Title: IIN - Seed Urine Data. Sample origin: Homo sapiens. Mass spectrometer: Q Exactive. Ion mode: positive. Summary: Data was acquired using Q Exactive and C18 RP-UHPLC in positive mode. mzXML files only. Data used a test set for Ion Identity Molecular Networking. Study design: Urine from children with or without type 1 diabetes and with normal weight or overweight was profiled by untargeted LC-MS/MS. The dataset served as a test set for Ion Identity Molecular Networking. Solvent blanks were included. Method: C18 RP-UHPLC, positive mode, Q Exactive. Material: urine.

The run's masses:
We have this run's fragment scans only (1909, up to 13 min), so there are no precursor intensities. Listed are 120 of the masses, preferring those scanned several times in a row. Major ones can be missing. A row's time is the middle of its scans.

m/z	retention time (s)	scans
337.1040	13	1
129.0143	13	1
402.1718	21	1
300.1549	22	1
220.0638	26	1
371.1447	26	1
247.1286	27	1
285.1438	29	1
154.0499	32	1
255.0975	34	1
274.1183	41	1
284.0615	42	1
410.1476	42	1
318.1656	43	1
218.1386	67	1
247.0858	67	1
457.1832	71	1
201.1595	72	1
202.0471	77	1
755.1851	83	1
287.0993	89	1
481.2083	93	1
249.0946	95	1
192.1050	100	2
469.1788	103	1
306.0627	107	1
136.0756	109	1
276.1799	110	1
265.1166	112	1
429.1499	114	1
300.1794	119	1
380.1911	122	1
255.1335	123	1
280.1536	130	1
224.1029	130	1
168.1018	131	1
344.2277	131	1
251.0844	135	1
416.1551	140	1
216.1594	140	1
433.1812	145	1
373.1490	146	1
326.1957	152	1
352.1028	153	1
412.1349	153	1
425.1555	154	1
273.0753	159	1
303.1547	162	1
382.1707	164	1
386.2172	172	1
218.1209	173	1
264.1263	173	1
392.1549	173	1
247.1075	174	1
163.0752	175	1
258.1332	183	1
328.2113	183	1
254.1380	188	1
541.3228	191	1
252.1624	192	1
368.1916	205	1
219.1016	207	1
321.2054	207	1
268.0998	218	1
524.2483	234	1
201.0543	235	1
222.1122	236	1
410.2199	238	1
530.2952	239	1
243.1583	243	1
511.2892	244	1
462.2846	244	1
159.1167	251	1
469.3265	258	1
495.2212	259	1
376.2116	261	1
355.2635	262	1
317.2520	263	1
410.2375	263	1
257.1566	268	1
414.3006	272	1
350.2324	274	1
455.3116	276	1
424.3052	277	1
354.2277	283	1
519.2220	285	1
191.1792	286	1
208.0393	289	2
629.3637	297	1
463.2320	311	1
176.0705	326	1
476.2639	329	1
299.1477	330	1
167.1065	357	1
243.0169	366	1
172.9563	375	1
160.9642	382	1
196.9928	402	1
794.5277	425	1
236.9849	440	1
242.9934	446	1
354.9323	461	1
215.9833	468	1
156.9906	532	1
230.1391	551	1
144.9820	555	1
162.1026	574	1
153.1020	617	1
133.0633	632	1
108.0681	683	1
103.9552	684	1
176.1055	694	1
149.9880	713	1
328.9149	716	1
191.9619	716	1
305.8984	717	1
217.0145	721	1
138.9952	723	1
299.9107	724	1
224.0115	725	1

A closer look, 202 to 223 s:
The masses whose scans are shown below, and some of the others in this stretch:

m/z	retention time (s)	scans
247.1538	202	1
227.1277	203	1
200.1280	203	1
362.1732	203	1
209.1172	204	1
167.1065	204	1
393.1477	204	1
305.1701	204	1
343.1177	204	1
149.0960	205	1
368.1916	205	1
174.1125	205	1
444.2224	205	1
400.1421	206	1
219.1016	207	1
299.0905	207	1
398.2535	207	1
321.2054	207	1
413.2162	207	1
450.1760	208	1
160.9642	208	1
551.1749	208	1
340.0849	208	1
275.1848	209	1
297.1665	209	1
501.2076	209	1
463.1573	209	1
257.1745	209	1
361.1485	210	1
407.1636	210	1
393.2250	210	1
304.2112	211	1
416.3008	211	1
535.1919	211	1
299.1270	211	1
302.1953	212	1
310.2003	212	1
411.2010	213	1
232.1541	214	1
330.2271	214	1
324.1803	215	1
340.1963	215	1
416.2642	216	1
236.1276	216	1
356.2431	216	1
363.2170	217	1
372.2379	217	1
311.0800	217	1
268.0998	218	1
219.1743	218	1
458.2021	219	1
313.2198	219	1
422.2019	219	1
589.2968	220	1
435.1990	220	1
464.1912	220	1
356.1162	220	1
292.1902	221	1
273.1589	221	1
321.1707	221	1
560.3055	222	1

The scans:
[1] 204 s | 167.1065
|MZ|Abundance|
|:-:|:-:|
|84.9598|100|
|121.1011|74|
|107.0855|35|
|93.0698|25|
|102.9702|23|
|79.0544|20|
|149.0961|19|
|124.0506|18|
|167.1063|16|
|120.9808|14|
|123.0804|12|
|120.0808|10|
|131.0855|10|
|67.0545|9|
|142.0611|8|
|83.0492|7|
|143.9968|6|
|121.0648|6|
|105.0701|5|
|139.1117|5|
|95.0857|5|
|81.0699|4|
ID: Losses from the precursor: H2O to 149.0961, CH2O2 to 121.1011, C2H4O2 to 107.0855. By mass alone: 149.0961 C10H13O+, 139.1117 C9H15O+, 124.0506 C5H6N3O+, 123.0804 C8H11O+, 121.1011 C9H13+, 121.0648 C8H9O+, 120.0808 C8H10N+, 107.0855 C8H11+, 105.0701 C8H9+, 93.0698 C7H9+, 83.0492 C5H7O+, 79.0544 C6H7+, 67.0545 C5H7+.

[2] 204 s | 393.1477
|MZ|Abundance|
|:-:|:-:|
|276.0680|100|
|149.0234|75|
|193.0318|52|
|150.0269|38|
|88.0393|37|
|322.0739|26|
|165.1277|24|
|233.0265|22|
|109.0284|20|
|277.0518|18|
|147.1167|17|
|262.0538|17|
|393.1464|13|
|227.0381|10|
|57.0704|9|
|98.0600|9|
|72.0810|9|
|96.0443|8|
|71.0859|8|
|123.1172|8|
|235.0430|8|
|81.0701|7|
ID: Ion C19H25N2O5S+, likely [M+H]+ of C19H24N2O5S; structure open. A better scan would help confirm this. (p = 0.76).
Peaks:
  57.0704 = C4H9+
  71.0859 = C5H11+
  72.0810 = C4H10N+
  81.0701 = C6H9+
  88.0393 = C3H6NO2+
  96.0443 = C5H6NO+
  98.0600 = C5H8NO+
  109.0284 = C6H5O2+
  123.1172 = C9H15+
  147.1167 = C11H15+
  149.0234 = C8H5O3+
  165.1277 = C11H17O+
  193.0318 = C10H9O2S+
  227.0381 = C10H11O4S+ loss of C9H14N2O
  233.0265 = C12H9O3S+ loss of C7H16N2O2
  235.0430 = C12H11O3S+ loss of C7H14N2O2
  262.0538 = C13H12NO3S+ loss of C6H13NO2
  276.0680 = C14H14NO3S+ loss of C5H11NO2
  277.0518 = C14H13O4S+ loss of C5H12N2O
  322.0739 = C15H16NO5S+ loss of C4H9N
  393.1464 = C19H25N2O5S+ (precursor)

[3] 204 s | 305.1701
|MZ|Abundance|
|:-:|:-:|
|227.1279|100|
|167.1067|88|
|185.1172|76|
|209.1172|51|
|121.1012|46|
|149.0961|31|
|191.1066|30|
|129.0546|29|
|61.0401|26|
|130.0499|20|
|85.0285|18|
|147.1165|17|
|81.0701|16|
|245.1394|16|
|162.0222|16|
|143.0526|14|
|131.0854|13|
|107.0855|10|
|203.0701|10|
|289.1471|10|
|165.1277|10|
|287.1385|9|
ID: Tentative formulas, best first: C13H25N2O6+, score 0.51. The first would be C13H24N2O6 as [M+H]+. Assuming C13H25N2O6+: assigned ions: 245.1394 C12H21O5+, 227.1279 C12H19O4+, 209.1172 C12H17O3+, 191.1066 C12H15O2+, 185.1172 C10H17O3+, 167.1067 C10H15O2+, 165.1277 C11H17O+, 149.0961 C10H13O+, 147.1165 C11H15+, 131.0854 C10H11+, 130.0499 C5H8NO3+, 129.0546 C6H9O3+, 121.1012 C9H13+, 107.0855 C8H11+, 85.0285 C4H5O2+, 81.0701 C6H9+.

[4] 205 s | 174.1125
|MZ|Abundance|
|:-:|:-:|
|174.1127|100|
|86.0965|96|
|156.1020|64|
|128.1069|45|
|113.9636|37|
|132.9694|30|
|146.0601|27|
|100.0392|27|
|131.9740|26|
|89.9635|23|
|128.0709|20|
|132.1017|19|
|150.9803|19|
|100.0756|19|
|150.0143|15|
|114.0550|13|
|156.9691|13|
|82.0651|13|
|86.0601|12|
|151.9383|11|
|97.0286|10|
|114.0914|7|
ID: Ion C8H16NO3+, likely [M+H]+ of C8H15NO3; structure open. (p = 0.95).
Peaks:
  82.0651 = C5H8N+ loss of C3H8O3
  86.0601 = C4H8NO+ loss of C4H8O2
  86.0965 = C5H12N+ loss of C3H4O3
  97.0286 = C5H5O2+
  100.0392 = C4H6NO2+ loss of C4H10O
  100.0756 = C5H10NO+ loss of C3H6O2
  114.0550 = C5H8NO2+ loss of C3H8O
  114.0914 = C6H12NO+ loss of C2H4O2
  128.0709 = C6H10NO2+ loss of C2H6O
  128.1069 = C7H14NO+ loss of CH2O2
  132.1017 = C6H14NO2+ loss of C2H2O
  156.1020 = C8H14NO2+ loss of H2O
  174.1127 = C8H16NO3+ (precursor)
Structure candidates for C8H15NO3 [M+H]+, most likely first:
  N-acetyl-l-leucine, CC(=O)NC(CC(C)C)C(=O)O 0.12
  N-Acetyl-allo-isoleucine, CCC(C)C(NC(C)=O)C(=O)O 0.04
  N-acetyl-d-norleucine, CCCCC(NC(C)=O)C(=O)O 0.04
  other 0.80

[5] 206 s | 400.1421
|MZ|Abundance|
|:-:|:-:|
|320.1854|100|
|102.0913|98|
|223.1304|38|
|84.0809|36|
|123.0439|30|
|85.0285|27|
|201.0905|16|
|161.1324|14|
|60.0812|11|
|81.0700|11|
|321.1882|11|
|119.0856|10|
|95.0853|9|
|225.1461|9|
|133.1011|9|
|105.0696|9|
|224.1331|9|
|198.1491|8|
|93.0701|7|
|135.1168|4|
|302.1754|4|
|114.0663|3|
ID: Losses from the precursor: SO3 to 320.1854. By mass alone: 161.1324 C12H17+, 133.1011 C10H13+, 123.0439 C7H7O2+, 119.0856 C9H11+, 105.0696 C8H9+, 102.0913 C5H12NO+, 95.0853 C7H11+, 93.0701 C7H9+, 85.0285 C4H5O2+, 84.0809 C5H10N+, 81.0700 C6H9+, 60.0812 C3H10N+.

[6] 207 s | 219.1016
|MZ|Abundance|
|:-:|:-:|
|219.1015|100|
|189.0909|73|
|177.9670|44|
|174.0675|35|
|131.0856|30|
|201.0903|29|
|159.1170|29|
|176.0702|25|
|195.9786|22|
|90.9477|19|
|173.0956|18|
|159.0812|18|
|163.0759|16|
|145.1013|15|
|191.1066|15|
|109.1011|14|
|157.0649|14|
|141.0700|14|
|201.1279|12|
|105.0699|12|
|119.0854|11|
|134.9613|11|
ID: Composition C13H15O3+; not identified further. (p = 0.99).
Peaks:
  105.0699 = C8H9+ loss of C5H6O3
  119.0854 = C9H11+ loss of C4H4O3
  131.0856 = C10H11+ loss of C3H4O3
  141.0700 = C11H9+ loss of C2H6O3
  145.1013 = C11H13+ loss of C2H2O3
  157.0649 = C11H9O+ loss of C2H6O2
  159.0812 = C11H11O+ loss of C2H4O2
  163.0759 = C10H11O2+ loss of C3H4O
  173.0956 = C12H13O+ loss of CH2O2
  174.0675 = C11H10O2+•
  189.0909 = C12H13O2+ loss of CH2O
  191.1066 = C12H15O2+ loss of CO
  201.0903 = C13H13O2+ loss of H2O
  219.1015 = C13H15O3+ (precursor)
Structure candidates for C13H16O4 [M+H-H2O]+, most likely first:
  CC(=O)c1ccc2c(c1)C(O)C(C(C)(C)O)O2 0.16
  other 0.84

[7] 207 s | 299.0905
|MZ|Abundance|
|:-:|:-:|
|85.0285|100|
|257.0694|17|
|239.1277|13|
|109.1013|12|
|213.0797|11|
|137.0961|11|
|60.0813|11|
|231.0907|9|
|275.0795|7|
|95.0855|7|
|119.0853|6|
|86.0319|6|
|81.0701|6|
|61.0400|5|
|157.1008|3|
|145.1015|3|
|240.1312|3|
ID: By mass alone: 137.0961 C9H13O+, 119.0853 C9H11+, 109.1013 C8H13+, 95.0855 C7H11+, 85.0285 C4H5O2+, 81.0701 C6H9+, 60.0813 C3H10N+.

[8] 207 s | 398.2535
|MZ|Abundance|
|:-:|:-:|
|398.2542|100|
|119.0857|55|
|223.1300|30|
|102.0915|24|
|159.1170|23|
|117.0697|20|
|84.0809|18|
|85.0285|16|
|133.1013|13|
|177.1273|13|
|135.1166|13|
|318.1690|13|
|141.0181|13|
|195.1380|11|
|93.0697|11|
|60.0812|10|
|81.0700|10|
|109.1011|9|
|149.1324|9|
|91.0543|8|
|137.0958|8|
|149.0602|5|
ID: Ion C21H36NO6+, likely [M+H]+ of C21H35NO6; structure open. (p = 0.72).
Peaks:
  60.0812 = C3H10N+
  81.0700 = C6H9+
  84.0809 = C5H10N+
  85.0285 = C4H5O2+
  91.0543 = C7H7+
  93.0697 = C7H9+
  102.0915 = C5H12NO+
  109.1011 = C8H13+
  117.0697 = C9H9+
  119.0857 = C9H11+
  133.1013 = C10H13+
  135.1166 = C10H15+
  137.0958 = C9H13O+
  141.0181 = C6H5O4+
  149.0602 = C9H9O2+
  149.1324 = C11H17+
  159.1170 = C12H15+
  177.1273 = C12H17O+
  195.1380 = C12H19O2+
  318.1690 = C18H24NO4+
  398.2542 = C21H36NO6+ (precursor)

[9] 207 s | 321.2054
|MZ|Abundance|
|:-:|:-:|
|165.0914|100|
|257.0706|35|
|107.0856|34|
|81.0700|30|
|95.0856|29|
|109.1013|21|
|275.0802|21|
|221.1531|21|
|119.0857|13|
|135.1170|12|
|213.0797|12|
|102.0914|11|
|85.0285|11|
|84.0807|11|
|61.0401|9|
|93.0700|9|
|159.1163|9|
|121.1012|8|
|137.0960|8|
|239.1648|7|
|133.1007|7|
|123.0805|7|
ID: By mass alone: 165.0914 C10H13O2+, 159.1163 C12H15+, 137.0960 C9H13O+, 135.1170 C10H15+, 133.1007 C10H13+, 123.0805 C8H11O+, 121.1012 C9H13+, 119.0857 C9H11+, 109.1013 C8H13+, 107.0856 C8H11+, 102.0914 C5H12NO+, 95.0856 C7H11+, 93.0700 C7H9+, 85.0285 C4H5O2+, 84.0807 C5H10N+, 81.0700 C6H9+.

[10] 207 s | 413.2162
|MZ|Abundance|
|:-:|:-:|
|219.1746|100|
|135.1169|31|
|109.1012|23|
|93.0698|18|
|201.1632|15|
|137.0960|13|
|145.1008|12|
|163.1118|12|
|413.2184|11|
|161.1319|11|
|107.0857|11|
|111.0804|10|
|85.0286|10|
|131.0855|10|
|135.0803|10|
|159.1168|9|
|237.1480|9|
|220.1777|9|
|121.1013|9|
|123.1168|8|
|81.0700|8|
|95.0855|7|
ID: Ion C21H33O8+, likely [M+H]+ of C21H32O8; structure open. (p = 0.94).
Peaks:
  81.0700 = C6H9+
  85.0286 = C4H5O2+
  93.0698 = C7H9+
  95.0855 = C7H11+
  107.0857 = C8H11+
  109.1012 = C8H13+
  111.0804 = C7H11O+
  121.1013 = C9H13+
  123.1168 = C9H15+
  131.0855 = C10H11+
  135.0803 = C9H11O+
  135.1169 = C10H15+
  137.0960 = C9H13O+
  145.1008 = C11H13+
  159.1168 = C12H15+
  161.1319 = C12H17+
  163.1118 = C11H15O+
  201.1632 = C15H21+
  219.1746 = C15H23O+ loss of C6H10O7
  237.1480 = C14H21O3+ loss of C7H12O5
  413.2184 = C21H33O8+ (precursor)

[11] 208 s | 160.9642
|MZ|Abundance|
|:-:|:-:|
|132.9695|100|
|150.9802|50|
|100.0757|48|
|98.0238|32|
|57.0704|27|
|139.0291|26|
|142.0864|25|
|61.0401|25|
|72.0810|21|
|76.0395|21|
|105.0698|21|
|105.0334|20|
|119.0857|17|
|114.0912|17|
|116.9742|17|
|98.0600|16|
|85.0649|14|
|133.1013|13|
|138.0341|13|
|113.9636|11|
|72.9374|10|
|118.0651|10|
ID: Losses from the precursor: CO to 132.9695, CO2 to 116.9742.

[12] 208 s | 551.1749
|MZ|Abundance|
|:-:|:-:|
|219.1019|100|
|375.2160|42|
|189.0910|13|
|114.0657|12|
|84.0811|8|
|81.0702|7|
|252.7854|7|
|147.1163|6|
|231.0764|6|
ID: Tentative composition C26H31O13+. (p = 0.51).
Peaks:
  81.0702 = C6H9+
  147.1163 = C11H15+
  189.0910 = C12H13O2+
  219.1019 = C13H15O3+

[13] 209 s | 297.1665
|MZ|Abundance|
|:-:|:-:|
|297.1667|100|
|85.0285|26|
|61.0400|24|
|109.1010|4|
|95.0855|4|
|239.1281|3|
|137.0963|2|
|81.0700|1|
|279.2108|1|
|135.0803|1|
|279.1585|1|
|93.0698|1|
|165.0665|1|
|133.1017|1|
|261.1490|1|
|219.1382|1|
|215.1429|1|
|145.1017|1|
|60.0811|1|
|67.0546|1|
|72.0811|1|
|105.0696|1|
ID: Ion C14H26NaO5+, likely [M+Na]+ of C14H26O5; structure open. This ion alone may not settle the call. (p = 0.92).
Peaks:
  67.0546 = C5H7+
  81.0700 = C6H9+
  85.0285 = C4H5O2+
  93.0698 = C7H9+
  95.0855 = C7H11+
  109.1010 = C8H13+ loss of C6H13NaO5
  133.1017 = C10H13+
  135.0803 = C9H11O+
  137.0963 = C9H13O+
  145.1017 = C11H13+
  219.1382 = C14H19O2+
  297.1667 = C14H26NaO5+ (precursor)

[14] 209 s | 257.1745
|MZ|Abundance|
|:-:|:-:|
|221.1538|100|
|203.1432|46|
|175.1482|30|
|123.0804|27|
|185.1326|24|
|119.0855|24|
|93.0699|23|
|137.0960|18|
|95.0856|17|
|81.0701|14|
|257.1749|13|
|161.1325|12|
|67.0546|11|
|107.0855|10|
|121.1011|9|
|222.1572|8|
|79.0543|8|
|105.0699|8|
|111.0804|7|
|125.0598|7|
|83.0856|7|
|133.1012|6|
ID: Composition C14H25O4+; not identified further. (p = 1.00). Class: Fatty Acyls.
Peaks:
  67.0546 = C5H7+ loss of C9H18O4
  79.0543 = C6H7+ loss of C8H18O4
  81.0701 = C6H9+ loss of C8H16O4
  83.0856 = C6H11+ loss of C8H14O4
  93.0699 = C7H9+ loss of C7H16O4
  95.0856 = C7H11+ loss of C7H14O4
  105.0699 = C8H9+
  107.0855 = C8H11+ loss of C6H14O4
  111.0804 = C7H11O+ loss of C7H14O3
  119.0855 = C9H11+
  121.1011 = C9H13+ loss of C5H12O4
  123.0804 = C8H11O+ loss of C6H14O3
  125.0598 = C7H9O2+ loss of C7H16O2
  133.1012 = C10H13+
  137.0960 = C9H13O+ loss of C5H12O3
  161.1325 = C12H17+
  175.1482 = C13H19+
  185.1326 = C14H17+
  203.1432 = C14H19O+ loss of 3 H2O
  221.1538 = C14H21O2+ loss of 2 H2O
  257.1749 = C14H25O4+ (precursor)

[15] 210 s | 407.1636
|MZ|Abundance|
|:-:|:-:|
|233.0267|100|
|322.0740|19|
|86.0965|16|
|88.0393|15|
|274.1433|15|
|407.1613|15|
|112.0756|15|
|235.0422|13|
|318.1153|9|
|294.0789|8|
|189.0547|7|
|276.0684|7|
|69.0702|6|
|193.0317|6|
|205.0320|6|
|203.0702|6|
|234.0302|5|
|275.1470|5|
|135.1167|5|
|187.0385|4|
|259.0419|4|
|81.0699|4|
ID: Ion C20H27N2O5S+, likely [M+H]+ of C20H26N2O5S; structure open. (p = 0.95). Class: Carboxylic acids and derivatives.
Peaks:
  69.0702 = C5H9+
  86.0965 = C5H12N+
  88.0393 = C3H6NO2+
  112.0756 = C6H10NO+
  135.1167 = C10H15+
  189.0547 = C11H9O3+
  193.0317 = C10H9O2S+
  203.0702 = C12H11O3+
  205.0320 = C11H9O2S+
  233.0267 = C12H9O3S+ loss of C8H18N2O2
  235.0422 = C12H11O3S+ loss of C8H16N2O2
  259.0419 = C14H11O3S+ loss of C6H16N2O2
  274.1433 = C16H20NO3+ loss of C4H7NO2S
  276.0684 = C14H14NO3S+ loss of C6H13NO2
  294.0789 = C14H16NO4S+ loss of C6H11NO
  318.1153 = C17H20NO3S+ loss of C3H7NO2
  322.0740 = C15H16NO5S+ loss of C5H11N
  407.1613 = C20H27N2O5S+ (precursor)

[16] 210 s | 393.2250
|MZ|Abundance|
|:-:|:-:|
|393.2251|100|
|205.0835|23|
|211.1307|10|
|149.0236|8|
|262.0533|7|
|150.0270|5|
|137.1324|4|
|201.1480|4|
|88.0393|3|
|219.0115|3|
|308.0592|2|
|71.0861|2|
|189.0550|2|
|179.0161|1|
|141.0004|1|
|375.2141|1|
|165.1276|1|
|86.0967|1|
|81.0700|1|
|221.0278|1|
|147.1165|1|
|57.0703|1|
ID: Tentative composition C20H34NaO6+. (p = 0.55).
Peaks:
  71.0861 = C5H11+
  81.0700 = C6H9+
  137.1324 = C10H17+
  147.1165 = C11H15+
  149.0236 = C8H5O3+
  165.1276 = C11H17O+
  189.0550 = C11H9O3+
  201.1480 = C11H21O3+ loss of C9H13NaO3
  205.0835 = C10H14NaO3+ loss of C10H20O3
  211.1307 = C10H20NaO3+ loss of C10H14O3
  375.2141 = C20H32NaO5+ loss of H2O
  393.2251 = C20H34NaO6+ (precursor)

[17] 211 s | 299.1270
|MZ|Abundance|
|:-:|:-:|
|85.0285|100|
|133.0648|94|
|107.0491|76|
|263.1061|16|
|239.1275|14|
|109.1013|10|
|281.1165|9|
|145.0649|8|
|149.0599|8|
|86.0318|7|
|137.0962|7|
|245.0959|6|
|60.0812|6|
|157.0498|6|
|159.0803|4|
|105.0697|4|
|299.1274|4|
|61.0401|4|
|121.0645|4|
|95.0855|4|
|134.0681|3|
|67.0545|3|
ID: Composition C18H19O4+; not identified further. (p = 1.00).
Peaks:
  85.0285 = C4H5O2+
  105.0697 = C8H9+ loss of C10H10O4
  107.0491 = C7H7O+ loss of C11H12O3
  109.1013 = C8H13+ loss of C10H6O4
  133.0648 = C9H9O+ loss of C9H10O3
  137.0962 = C9H13O+ loss of C9H6O3
  145.0649 = C10H9O+ loss of C8H10O3
  149.0599 = C9H9O2+ loss of C9H10O2
  157.0498 = C7H9O4+ loss of C11H10
  159.0803 = C11H11O+ loss of C7H8O3
  245.0959 = C18H13O+ loss of 3 H2O
  263.1061 = C18H15O2+ loss of 2 H2O
  281.1165 = C18H17O3+ loss of H2O
  299.1274 = C18H19O4+ (precursor)

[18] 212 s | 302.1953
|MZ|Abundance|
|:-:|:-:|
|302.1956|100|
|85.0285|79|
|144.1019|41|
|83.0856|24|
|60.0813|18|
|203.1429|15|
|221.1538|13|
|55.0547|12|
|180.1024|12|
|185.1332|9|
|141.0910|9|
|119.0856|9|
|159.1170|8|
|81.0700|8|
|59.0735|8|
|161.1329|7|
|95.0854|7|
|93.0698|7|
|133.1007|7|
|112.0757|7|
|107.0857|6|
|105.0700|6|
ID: CAR 8:1;O, C15H27NO5, [M+H]+; acylcarnitine by its class-specific fragments.
Peaks:
  55.0547 = C4H7+
  60.0813 = C3H10N+
  81.0700 = C6H9+
  83.0856 = C6H11+
  85.0285 = C4H5O2+
  93.0698 = C7H9+
  95.0854 = C7H11+
  105.0700 = C8H9+
  107.0857 = C8H11+ loss of C7H17NO5
  112.0757 = C6H10NO+ loss of C9H18O4
  119.0856 = C9H11+
  133.1007 = C10H13+
  141.0910 = C8H13O2+ loss of C7H15NO3
  144.1019 = C7H14NO2+ loss of C8H14O3
  159.1170 = C12H15+
  161.1329 = C12H17+
  185.1332 = C14H17+
  203.1429 = C14H19O+
  221.1538 = C14H21O2+
  302.1956 = C15H28NO5+ (precursor)

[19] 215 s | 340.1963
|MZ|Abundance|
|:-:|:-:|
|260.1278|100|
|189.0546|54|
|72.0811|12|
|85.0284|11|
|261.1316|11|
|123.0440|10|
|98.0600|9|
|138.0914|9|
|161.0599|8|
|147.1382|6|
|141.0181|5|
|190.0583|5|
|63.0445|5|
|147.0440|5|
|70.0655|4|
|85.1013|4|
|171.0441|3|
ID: Composition C14H30NO8+; not identified further. A better scan would help confirm this.

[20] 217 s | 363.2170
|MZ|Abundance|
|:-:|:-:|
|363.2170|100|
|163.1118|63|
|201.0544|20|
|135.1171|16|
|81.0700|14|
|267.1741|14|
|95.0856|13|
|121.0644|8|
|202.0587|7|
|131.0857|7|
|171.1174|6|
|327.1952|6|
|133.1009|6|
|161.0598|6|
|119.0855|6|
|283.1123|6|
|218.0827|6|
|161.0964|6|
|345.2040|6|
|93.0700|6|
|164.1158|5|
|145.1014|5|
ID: Ion C21H31O5+, likely [M+H]+ of C21H30O5; structure open. (p = 0.90). Class: Steroids and steroid derivatives.
Peaks:
  81.0700 = C6H9+
  93.0700 = C7H9+
  95.0856 = C7H11+
  119.0855 = C9H11+
  121.0644 = C8H9O+
  131.0857 = C10H11+
  133.1009 = C10H13+
  135.1171 = C10H15+
  145.1014 = C11H13+
  161.0598 = C10H9O2+
  161.0964 = C11H13O+
  163.1118 = C11H15O+
  171.1174 = C13H15+ loss of C8H16O5
  267.1741 = C19H23O+
  327.1952 = C21H27O3+ loss of 2 H2O
  363.2170 = C21H31O5+ (precursor)
Structure candidates for C21H30O5 [M+H]+, most likely first:
  CC12CCC(=O)C=C1CCC1C2C(=O)CC2(C)C1CCC2(O)C(O)CO 0.16
  CC(=O)C1C(O)C(O)C2C3CCC4=CC(=O)CCC4(C)C3C(O)CC12C 0.03
  CC12CCC(=O)C=C1CCC1C2C(=O)CC2(C)C(C(O)CO)CCC12O 0.03
  other 0.78

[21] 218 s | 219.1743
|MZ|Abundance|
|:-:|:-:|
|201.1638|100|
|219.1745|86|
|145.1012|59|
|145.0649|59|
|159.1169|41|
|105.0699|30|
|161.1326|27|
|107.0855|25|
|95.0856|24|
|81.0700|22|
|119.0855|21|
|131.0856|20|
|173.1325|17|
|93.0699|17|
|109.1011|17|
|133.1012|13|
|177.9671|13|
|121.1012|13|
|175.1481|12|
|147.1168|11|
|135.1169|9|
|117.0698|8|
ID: Composition C15H23O+; not identified further. (p = 1.00).
Peaks:
  81.0700 = C6H9+ loss of C9H14O
  93.0699 = C7H9+ loss of C8H14O
  95.0856 = C7H11+ loss of C8H12O
  105.0699 = C8H9+ loss of C7H14O
  107.0855 = C8H11+ loss of C7H12O
  109.1011 = C8H13+ loss of C7H10O
  117.0698 = C9H9+ loss of C6H14O
  119.0855 = C9H11+ loss of C6H12O
  121.1012 = C9H13+ loss of C6H10O
  131.0856 = C10H11+ loss of C5H12O
  133.1012 = C10H13+ loss of C5H10O
  135.1169 = C10H15+ loss of C5H8O
  145.1012 = C11H13+ loss of C4H10O
  147.1168 = C11H15+ loss of C4H8O
  159.1169 = C12H15+ loss of C3H8O
  161.1326 = C12H17+ loss of C3H6O
  173.1325 = C13H17+ loss of C2H6O
  175.1481 = C13H19+ loss of C2H4O
  201.1638 = C15H21+ loss of H2O
  219.1745 = C15H23O+ (precursor)

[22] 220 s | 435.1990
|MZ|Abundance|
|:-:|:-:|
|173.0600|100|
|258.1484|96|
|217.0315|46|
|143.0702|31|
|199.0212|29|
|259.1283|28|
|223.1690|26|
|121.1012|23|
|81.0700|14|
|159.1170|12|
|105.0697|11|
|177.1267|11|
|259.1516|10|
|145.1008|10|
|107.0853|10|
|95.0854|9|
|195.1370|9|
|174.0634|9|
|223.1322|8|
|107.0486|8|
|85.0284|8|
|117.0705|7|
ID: Ion C21H32NaO8+, likely [M+Na]+ of C21H32O8; structure open. A better scan would help confirm this. (p = 0.85).
Peaks:
  81.0700 = C6H9+
  85.0284 = C4H5O2+
  95.0854 = C7H11+
  105.0697 = C8H9+
  107.0486 = C7H7O+
  107.0853 = C8H11+
  117.0705 = C9H9+
  121.1012 = C9H13+
  143.0702 = C7H11O3+
  145.1008 = C11H13+
  159.1170 = C12H15+
  173.0600 = C11H9O2+
  177.1267 = C12H17O+
  195.1370 = C12H19O2+
  199.0212 = C6H8NaO6+
  217.0315 = C6H10NaO7+
  223.1322 = C13H19O3+
  223.1690 = C14H23O2+

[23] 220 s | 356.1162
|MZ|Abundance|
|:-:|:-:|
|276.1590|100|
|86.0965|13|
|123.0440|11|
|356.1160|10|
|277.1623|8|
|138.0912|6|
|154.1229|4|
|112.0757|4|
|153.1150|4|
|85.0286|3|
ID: Ion C16H22NO6S+, likely [M+H]+ of C16H21NO6S; structure open. (p = 0.94). Class: Organic sulfuric acids and derivatives.
Peaks:
  86.0965 = C5H12N+
  123.0440 = C7H7O2+
  138.0912 = C8H12NO+
  276.1590 = C16H22NO3+ loss of SO3
  356.1160 = C16H22NO6S+ (precursor)
Structure candidates for C16H21NO6S [M+H]+, most likely first:
  O=C(C=CCCc1ccc(OS(=O)(=O)O)c(O)c1)N1CCCCC1 (in silico) 0.09
  O=C(C=CCCc1ccc(O)c(OS(=O)(=O)O)c1)N1CCCCC1 (in silico) 0.06
  other 0.85

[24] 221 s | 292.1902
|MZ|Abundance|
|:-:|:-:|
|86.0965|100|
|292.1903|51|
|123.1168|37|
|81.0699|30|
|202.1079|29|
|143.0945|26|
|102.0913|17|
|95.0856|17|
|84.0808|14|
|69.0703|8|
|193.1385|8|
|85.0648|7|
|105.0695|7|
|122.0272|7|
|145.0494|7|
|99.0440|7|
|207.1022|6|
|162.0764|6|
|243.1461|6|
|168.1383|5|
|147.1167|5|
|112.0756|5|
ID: Tentative composition C17H26NO3+. This ion alone may not settle the call. (p = 0.65).
Peaks:
  69.0703 = C5H9+
  81.0699 = C6H9+
  84.0808 = C5H10N+
  85.0648 = C5H9O+
  86.0965 = C5H12N+
  95.0856 = C7H11+ loss of C10H15NO3
  99.0440 = C5H7O2+ loss of C12H19NO
  102.0913 = C5H12NO+ loss of C12H14O2
  105.0695 = C8H9+ loss of C9H17NO3
  112.0756 = C6H10NO+ loss of C11H16O2
  123.1168 = C9H15+ loss of C8H11NO3
  147.1167 = C11H15+ loss of C6H11NO3
  168.1383 = C10H18NO+ loss of C7H8O2
  207.1022 = C12H15O3+ loss of C5H11N
  292.1903 = C17H26NO3+ (precursor)

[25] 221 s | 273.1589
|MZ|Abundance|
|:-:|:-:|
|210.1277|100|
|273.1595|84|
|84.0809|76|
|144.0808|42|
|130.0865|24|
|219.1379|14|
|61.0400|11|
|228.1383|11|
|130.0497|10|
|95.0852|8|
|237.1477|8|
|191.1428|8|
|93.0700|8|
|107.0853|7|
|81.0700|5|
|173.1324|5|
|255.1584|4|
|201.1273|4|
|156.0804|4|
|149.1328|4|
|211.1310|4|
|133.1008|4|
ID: Ion C16H21N2O2+, likely [M+H]+ of C16H20N2O2; structure open. (p = 0.90). Class: Carboxylic acids and derivatives.
Peaks:
  81.0700 = C6H9+ loss of C10H12N2O2
  84.0809 = C5H10N+ loss of C11H11NO2
  93.0700 = C7H9+ loss of C9H12N2O2
  95.0852 = C7H11+ loss of C9H10N2O2
  107.0853 = C8H11+ loss of C8H10N2O2
  130.0865 = C6H12NO2+ loss of C10H9N
  144.0808 = C10H10N+ loss of C6H11NO2
  149.1328 = C11H17+ loss of C5H4N2O2
  156.0804 = C11H10N+ loss of C5H11NO2
  173.1324 = C13H17+ loss of C3H4N2O2
  191.1428 = C13H19O+ loss of C3H2N2O
  201.1273 = C14H17O+ loss of C2H4N2O
  210.1277 = C15H16N+ loss of CH5NO2
  219.1379 = C14H19O2+ loss of C2H2N2
  228.1383 = C15H18NO+ loss of CH3NO
  273.1595 = C16H21N2O2+ (precursor)

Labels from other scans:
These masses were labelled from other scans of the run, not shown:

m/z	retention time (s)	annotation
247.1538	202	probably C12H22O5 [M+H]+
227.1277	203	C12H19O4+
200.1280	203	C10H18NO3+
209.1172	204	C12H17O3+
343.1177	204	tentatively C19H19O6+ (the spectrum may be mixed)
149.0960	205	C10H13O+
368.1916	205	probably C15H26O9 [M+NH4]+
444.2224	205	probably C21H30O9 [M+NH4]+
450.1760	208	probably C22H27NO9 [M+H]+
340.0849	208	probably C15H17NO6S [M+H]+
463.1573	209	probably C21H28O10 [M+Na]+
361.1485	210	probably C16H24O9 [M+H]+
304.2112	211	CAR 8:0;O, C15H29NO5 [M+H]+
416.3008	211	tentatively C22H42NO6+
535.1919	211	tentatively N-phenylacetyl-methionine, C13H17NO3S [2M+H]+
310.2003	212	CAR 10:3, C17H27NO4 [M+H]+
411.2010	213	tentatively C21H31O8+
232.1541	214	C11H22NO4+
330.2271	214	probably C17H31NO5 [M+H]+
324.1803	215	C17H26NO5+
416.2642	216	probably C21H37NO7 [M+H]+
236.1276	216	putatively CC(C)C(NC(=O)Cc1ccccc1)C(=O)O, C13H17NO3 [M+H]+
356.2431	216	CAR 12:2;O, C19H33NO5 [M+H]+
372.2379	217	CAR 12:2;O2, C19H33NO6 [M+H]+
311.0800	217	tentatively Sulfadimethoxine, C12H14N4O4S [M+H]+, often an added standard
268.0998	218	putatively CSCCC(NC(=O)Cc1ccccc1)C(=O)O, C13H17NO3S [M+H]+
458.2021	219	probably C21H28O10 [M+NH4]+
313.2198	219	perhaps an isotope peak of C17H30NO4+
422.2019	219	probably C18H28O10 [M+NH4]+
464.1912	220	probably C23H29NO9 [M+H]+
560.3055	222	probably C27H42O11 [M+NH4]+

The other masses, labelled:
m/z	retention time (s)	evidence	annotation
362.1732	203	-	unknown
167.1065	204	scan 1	unknown
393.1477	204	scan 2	probably C19H24N2O5S [M+H]+
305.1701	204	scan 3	unknown
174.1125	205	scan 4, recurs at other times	probably C8H15NO3 [M+H]+ (perhaps background, or a peak's tail)
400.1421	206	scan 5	unknown
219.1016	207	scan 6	C13H15O3+
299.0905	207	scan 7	unknown
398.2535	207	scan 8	probably C21H35NO6 [M+H]+
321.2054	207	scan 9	unknown
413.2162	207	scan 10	probably C21H32O8 [M+H]+
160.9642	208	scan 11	unknown
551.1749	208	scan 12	tentatively C26H31O13+
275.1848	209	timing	probably [M+H]+ of the molecule that gives 297.1665 (C14H26O5)
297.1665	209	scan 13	probably C14H26O5 [M+Na]+
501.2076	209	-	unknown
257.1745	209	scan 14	C14H25O4+
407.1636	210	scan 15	probably C20H26N2O5S [M+H]+
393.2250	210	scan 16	tentatively C20H34NaO6+
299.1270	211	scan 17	C18H19O4+
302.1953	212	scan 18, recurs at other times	CAR 8:1;O, C15H27NO5 [M+H]+ (perhaps background, or a peak's tail)
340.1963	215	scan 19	probably C14H30NO8+
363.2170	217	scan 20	probably C21H30O5 [M+H]+
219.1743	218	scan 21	C15H23O+
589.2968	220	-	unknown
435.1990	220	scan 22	probably C21H32O8 [M+Na]+
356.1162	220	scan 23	probably C16H21NO6S [M+H]+
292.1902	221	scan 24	tentatively C17H26NO3+
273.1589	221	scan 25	probably C16H20N2O2 [M+H]+
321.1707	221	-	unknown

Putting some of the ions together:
- At 209 s, 2 masses probably come from one molecule, C14H26O5: 297.1665 [M+Na]+ and 275.1848 [M+H]+.